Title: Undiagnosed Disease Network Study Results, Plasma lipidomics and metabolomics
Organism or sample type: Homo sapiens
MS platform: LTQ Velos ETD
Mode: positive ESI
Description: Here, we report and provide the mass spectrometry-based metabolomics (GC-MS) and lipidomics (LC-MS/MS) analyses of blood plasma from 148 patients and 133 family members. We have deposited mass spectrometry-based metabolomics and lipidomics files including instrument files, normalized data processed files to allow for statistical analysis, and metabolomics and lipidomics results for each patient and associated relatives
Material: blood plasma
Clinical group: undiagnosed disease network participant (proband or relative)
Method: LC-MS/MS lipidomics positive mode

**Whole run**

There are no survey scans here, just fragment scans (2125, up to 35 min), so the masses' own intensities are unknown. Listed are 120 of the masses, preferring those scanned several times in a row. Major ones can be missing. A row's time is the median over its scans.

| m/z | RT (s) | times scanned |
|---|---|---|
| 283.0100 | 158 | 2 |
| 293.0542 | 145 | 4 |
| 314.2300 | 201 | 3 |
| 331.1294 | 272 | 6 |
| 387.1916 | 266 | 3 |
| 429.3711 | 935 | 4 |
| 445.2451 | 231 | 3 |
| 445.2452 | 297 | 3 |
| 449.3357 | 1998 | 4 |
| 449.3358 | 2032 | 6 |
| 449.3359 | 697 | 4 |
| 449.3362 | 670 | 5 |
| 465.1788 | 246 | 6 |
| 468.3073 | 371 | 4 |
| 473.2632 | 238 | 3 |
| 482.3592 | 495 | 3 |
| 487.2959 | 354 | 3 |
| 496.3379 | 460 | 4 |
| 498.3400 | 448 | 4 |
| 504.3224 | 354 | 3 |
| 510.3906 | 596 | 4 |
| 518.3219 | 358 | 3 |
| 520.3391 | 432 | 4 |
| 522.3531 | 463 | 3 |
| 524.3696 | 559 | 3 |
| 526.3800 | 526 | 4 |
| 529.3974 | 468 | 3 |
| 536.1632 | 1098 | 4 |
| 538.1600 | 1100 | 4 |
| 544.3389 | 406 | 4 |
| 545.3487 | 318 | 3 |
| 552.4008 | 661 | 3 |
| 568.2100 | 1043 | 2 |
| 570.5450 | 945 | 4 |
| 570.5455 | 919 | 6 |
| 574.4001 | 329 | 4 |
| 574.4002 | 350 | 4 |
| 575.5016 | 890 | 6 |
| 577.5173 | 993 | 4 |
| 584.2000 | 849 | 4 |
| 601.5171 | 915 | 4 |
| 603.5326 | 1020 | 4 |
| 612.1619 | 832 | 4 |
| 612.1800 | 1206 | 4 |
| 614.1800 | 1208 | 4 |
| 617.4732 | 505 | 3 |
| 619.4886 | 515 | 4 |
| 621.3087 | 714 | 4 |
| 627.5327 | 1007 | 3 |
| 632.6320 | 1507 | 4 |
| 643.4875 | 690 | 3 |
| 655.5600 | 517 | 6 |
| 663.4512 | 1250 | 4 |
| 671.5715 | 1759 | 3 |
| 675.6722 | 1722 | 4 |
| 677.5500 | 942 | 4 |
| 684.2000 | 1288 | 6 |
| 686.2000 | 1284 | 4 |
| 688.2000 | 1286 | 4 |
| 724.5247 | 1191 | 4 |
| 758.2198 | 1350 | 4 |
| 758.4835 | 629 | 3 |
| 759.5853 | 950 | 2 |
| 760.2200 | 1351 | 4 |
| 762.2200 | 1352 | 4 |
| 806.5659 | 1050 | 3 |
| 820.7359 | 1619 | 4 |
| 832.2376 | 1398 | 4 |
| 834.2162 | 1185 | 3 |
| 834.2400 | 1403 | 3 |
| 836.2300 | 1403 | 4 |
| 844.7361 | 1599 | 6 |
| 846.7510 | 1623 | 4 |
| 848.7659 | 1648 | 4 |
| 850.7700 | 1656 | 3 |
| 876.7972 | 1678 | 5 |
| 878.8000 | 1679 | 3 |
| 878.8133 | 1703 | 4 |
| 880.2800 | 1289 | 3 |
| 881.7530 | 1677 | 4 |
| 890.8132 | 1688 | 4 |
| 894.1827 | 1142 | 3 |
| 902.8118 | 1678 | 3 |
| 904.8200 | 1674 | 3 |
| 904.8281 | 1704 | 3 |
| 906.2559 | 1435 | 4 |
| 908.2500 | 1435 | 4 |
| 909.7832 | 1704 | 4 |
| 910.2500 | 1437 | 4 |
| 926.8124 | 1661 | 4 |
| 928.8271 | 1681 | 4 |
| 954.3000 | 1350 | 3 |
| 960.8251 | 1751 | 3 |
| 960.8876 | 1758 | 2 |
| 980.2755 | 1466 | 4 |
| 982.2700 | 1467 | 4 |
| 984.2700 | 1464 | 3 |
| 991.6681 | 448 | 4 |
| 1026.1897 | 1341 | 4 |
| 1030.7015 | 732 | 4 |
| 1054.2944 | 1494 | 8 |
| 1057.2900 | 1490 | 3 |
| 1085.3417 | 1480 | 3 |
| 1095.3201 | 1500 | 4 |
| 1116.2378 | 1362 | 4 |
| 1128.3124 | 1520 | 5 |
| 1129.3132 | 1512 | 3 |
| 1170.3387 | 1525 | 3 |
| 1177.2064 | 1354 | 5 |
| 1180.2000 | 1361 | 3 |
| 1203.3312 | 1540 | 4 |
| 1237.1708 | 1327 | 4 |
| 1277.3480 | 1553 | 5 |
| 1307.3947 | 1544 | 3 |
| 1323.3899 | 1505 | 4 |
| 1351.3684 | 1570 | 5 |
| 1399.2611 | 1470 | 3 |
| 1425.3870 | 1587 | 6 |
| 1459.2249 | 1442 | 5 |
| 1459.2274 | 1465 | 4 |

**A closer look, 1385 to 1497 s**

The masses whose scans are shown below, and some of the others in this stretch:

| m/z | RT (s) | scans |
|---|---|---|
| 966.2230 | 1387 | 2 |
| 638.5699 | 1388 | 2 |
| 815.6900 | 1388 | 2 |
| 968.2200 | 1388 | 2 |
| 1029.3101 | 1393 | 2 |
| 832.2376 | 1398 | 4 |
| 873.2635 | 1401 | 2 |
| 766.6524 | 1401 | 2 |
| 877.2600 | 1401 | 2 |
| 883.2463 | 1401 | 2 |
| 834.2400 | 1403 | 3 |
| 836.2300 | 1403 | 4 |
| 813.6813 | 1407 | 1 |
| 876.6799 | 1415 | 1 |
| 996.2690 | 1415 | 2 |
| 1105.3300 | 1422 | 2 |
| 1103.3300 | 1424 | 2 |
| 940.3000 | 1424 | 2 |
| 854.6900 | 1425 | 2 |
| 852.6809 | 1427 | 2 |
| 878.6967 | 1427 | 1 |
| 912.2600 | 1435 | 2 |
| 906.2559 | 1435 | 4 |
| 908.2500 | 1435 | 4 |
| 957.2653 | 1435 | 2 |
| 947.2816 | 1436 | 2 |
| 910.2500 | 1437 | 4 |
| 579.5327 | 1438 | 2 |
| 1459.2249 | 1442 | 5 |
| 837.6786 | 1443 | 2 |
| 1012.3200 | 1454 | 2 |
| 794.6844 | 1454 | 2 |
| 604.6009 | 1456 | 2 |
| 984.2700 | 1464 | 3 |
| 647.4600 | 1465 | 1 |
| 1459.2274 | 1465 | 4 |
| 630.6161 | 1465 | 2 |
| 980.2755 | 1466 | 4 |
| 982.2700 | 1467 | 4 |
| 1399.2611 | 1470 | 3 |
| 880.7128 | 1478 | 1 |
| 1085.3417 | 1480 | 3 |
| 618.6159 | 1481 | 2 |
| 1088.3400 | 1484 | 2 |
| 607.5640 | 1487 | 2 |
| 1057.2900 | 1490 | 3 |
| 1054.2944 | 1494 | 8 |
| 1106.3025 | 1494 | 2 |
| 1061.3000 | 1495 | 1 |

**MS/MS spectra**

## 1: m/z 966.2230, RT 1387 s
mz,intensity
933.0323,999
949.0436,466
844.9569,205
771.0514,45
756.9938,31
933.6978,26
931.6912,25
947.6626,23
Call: Likely siloxane background ion. A better scan would help confirm this. Confidence 0.93.

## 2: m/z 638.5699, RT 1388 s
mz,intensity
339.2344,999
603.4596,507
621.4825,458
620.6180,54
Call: Best ion formula, uncertain: C39H76NO5+. A better scan would help confirm this.

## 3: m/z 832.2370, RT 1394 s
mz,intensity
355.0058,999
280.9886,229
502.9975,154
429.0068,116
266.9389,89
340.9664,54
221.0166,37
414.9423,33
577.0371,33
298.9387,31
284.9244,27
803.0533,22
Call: Likely siloxane background ion. A better scan would help confirm this. Confidence 0.93.

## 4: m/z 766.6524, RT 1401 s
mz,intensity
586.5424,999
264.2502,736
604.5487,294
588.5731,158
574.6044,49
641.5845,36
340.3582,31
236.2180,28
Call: Ion C46H88NO7+, likely [M+H-H2O]+ of C46H89NO8; structure open. A better scan would help confirm this. Confidence 0.91.
Peaks: 586.5424 C35H72NO5+; 588.5731 C39H74NO2+; 604.5487 C35H74NO6+

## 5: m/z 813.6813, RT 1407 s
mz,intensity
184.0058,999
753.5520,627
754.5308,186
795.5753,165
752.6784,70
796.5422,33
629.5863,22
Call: Best ion formula, uncertain: C47H94N2O6P+. A better scan would help confirm this.

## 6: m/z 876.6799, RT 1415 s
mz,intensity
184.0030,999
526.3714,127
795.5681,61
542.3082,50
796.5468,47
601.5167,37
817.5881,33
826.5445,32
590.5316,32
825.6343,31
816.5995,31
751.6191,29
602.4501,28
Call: Probably PC O-44:6, C52H94NO7P, as [M+H]+. A better scan would help confirm this. Confidence 0.75.

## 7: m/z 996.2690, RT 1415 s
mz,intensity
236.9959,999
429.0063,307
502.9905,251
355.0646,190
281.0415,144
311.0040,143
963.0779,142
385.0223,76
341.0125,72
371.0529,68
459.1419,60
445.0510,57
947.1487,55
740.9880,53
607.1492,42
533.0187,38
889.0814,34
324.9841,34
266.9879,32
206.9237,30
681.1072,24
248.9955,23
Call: Likely siloxane background ion. A better scan would help confirm this. Confidence 0.93.

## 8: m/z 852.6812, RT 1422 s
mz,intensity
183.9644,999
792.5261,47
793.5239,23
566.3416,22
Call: Best ion formula, uncertain: C50H95NO7P+. Confidence 0.53.
Peaks: 183.9644 C2H3NO7P+

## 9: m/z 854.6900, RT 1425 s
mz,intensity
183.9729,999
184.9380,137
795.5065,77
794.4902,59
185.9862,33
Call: Best ion formula, uncertain: C50H95NO7P+. The selected precursor is its M+2 isotope peak.

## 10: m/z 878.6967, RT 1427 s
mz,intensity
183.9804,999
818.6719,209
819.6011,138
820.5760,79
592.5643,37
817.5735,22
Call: Best ion formula, uncertain: C52H97NO7P+. A better scan would help confirm this.

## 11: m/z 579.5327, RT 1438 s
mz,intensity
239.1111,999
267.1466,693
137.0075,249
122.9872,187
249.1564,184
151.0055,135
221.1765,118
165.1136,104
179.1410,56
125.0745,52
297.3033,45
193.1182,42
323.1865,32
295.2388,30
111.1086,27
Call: Ion formula C37H71O4+; adduct and structure open. A better scan would help confirm this.

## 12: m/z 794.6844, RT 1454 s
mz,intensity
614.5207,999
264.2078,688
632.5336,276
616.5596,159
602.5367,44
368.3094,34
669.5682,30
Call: Ion formula C48H92NO7+; adduct and structure open. A better scan would help confirm this. Confidence 0.97.
Peaks: 264.2078 C17H28O2+•; 602.5367 C35H72NO6+; 632.5336 C40H72O5+•

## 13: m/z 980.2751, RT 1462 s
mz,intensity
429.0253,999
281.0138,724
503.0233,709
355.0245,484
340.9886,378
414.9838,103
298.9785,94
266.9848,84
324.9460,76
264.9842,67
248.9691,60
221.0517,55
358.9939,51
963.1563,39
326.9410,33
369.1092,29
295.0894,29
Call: Likely siloxane background ion. A better scan would help confirm this. Confidence 0.93.

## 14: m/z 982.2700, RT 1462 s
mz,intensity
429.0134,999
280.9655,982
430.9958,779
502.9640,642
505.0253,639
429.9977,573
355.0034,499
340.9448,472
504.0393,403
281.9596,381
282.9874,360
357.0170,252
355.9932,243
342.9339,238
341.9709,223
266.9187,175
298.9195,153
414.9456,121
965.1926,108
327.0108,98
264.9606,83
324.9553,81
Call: Likely siloxane background ion. A better scan would help confirm this. Confidence 0.93.

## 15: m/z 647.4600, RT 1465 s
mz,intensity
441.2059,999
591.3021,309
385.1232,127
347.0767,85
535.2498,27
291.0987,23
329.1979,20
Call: Best ion formula, uncertain: C42H64O3P+. A better scan would help confirm this.

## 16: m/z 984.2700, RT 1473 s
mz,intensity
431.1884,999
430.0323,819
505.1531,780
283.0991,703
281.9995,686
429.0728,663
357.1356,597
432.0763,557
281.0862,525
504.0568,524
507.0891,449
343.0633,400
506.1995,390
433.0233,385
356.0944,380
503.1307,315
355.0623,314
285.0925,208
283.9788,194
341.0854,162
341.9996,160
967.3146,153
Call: Likely siloxane background ion. A better scan would help confirm this. Confidence 0.93.

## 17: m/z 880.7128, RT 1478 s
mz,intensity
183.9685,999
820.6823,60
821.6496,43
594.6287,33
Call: Best ion formula, uncertain: C52H99NO7P+. A better scan would help confirm this. Much of the strong signal is not assigned to this ion.

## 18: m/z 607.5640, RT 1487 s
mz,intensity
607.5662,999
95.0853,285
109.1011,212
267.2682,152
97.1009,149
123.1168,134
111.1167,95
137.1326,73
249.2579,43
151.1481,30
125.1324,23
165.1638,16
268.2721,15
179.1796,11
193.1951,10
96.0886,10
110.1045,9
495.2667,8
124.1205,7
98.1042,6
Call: Ion formula C39H75O4+; adduct and structure open. Confidence 1.00.
Peaks: 95.0853 C7H11+; 97.1009 C7H13+; 109.1011 C8H13+; 111.1167 C8H15+; 123.1168 C9H15+; 125.1324 C9H17+; 137.1326 C10H17+; 151.1481 C11H19+; 165.1638 C12H21+; 249.2579 C18H33+; 267.2682 C18H35O+; 607.5662 C39H75O4+ (precursor)

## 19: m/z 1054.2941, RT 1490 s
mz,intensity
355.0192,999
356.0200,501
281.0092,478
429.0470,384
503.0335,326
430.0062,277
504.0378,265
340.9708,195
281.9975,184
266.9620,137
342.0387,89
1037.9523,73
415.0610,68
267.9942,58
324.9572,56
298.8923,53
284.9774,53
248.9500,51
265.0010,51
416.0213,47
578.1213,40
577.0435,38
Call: Likely siloxane background ion. A better scan would help confirm this. Confidence 0.93.

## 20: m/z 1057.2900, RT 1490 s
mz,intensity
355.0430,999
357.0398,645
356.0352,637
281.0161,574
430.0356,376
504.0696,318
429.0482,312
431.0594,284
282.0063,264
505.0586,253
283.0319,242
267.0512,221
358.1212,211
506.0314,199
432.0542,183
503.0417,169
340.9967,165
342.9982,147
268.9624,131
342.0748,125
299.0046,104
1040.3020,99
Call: Likely siloxane background ion. A better scan would help confirm this. Confidence 0.93.

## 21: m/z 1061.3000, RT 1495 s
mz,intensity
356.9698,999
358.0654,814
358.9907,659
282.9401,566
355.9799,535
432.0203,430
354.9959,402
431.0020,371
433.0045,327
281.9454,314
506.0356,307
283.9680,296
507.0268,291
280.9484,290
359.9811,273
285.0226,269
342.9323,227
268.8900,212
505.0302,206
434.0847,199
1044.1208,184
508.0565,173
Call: Likely siloxane background ion. A better scan would help confirm this. Confidence 0.93.

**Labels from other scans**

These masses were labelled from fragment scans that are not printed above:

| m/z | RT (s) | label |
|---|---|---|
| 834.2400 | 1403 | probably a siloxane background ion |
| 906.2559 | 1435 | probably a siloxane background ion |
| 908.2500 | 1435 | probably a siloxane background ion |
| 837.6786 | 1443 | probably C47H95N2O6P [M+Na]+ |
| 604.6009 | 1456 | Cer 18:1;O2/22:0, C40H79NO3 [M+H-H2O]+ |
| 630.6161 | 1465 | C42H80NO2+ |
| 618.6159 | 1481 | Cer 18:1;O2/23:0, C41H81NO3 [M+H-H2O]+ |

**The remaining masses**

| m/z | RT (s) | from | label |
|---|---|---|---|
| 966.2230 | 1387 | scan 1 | probably a siloxane background ion |
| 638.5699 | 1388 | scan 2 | tentatively C39H76NO5+ |
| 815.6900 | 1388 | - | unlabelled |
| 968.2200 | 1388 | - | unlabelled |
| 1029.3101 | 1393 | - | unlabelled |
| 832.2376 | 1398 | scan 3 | probably a siloxane background ion |
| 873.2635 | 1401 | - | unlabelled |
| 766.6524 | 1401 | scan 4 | probably C46H89NO8 [M+H-H2O]+ |
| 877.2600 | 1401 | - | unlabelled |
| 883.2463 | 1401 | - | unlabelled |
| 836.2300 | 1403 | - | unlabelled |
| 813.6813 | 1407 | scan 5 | tentatively C47H94N2O6P+ |
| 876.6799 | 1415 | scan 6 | likely PC O-44:6, C52H94NO7P [M+H]+ |
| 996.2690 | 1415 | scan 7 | probably a siloxane background ion |
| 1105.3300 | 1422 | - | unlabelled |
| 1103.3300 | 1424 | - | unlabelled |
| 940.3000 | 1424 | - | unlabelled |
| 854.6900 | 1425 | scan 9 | perhaps an isotope peak of C50H95NO7P+ |
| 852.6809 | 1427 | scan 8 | tentatively C50H95NO7P+ |
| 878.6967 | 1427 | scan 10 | tentatively C52H97NO7P+ |
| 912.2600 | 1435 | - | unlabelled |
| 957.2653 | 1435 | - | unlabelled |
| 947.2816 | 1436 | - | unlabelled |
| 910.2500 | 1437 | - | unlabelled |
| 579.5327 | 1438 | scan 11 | probably C37H71O4+ |
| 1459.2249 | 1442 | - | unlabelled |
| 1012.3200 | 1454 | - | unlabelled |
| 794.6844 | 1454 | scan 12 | probably C48H92NO7+ |
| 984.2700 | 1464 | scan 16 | probably a siloxane background ion |
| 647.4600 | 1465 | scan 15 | tentatively C42H64O3P+ |
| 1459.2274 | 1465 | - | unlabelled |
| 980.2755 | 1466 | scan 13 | probably a siloxane background ion |
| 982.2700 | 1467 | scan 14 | probably a siloxane background ion |
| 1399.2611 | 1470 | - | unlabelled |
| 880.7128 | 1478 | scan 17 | tentatively C52H99NO7P+ (the spectrum may be mixed) |
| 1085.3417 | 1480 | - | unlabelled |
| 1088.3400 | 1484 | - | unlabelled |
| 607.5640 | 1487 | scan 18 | C39H75O4+ |
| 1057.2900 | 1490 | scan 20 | probably a siloxane background ion |
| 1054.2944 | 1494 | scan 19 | probably a siloxane background ion |
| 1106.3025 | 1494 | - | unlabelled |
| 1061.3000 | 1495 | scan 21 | probably a siloxane background ion |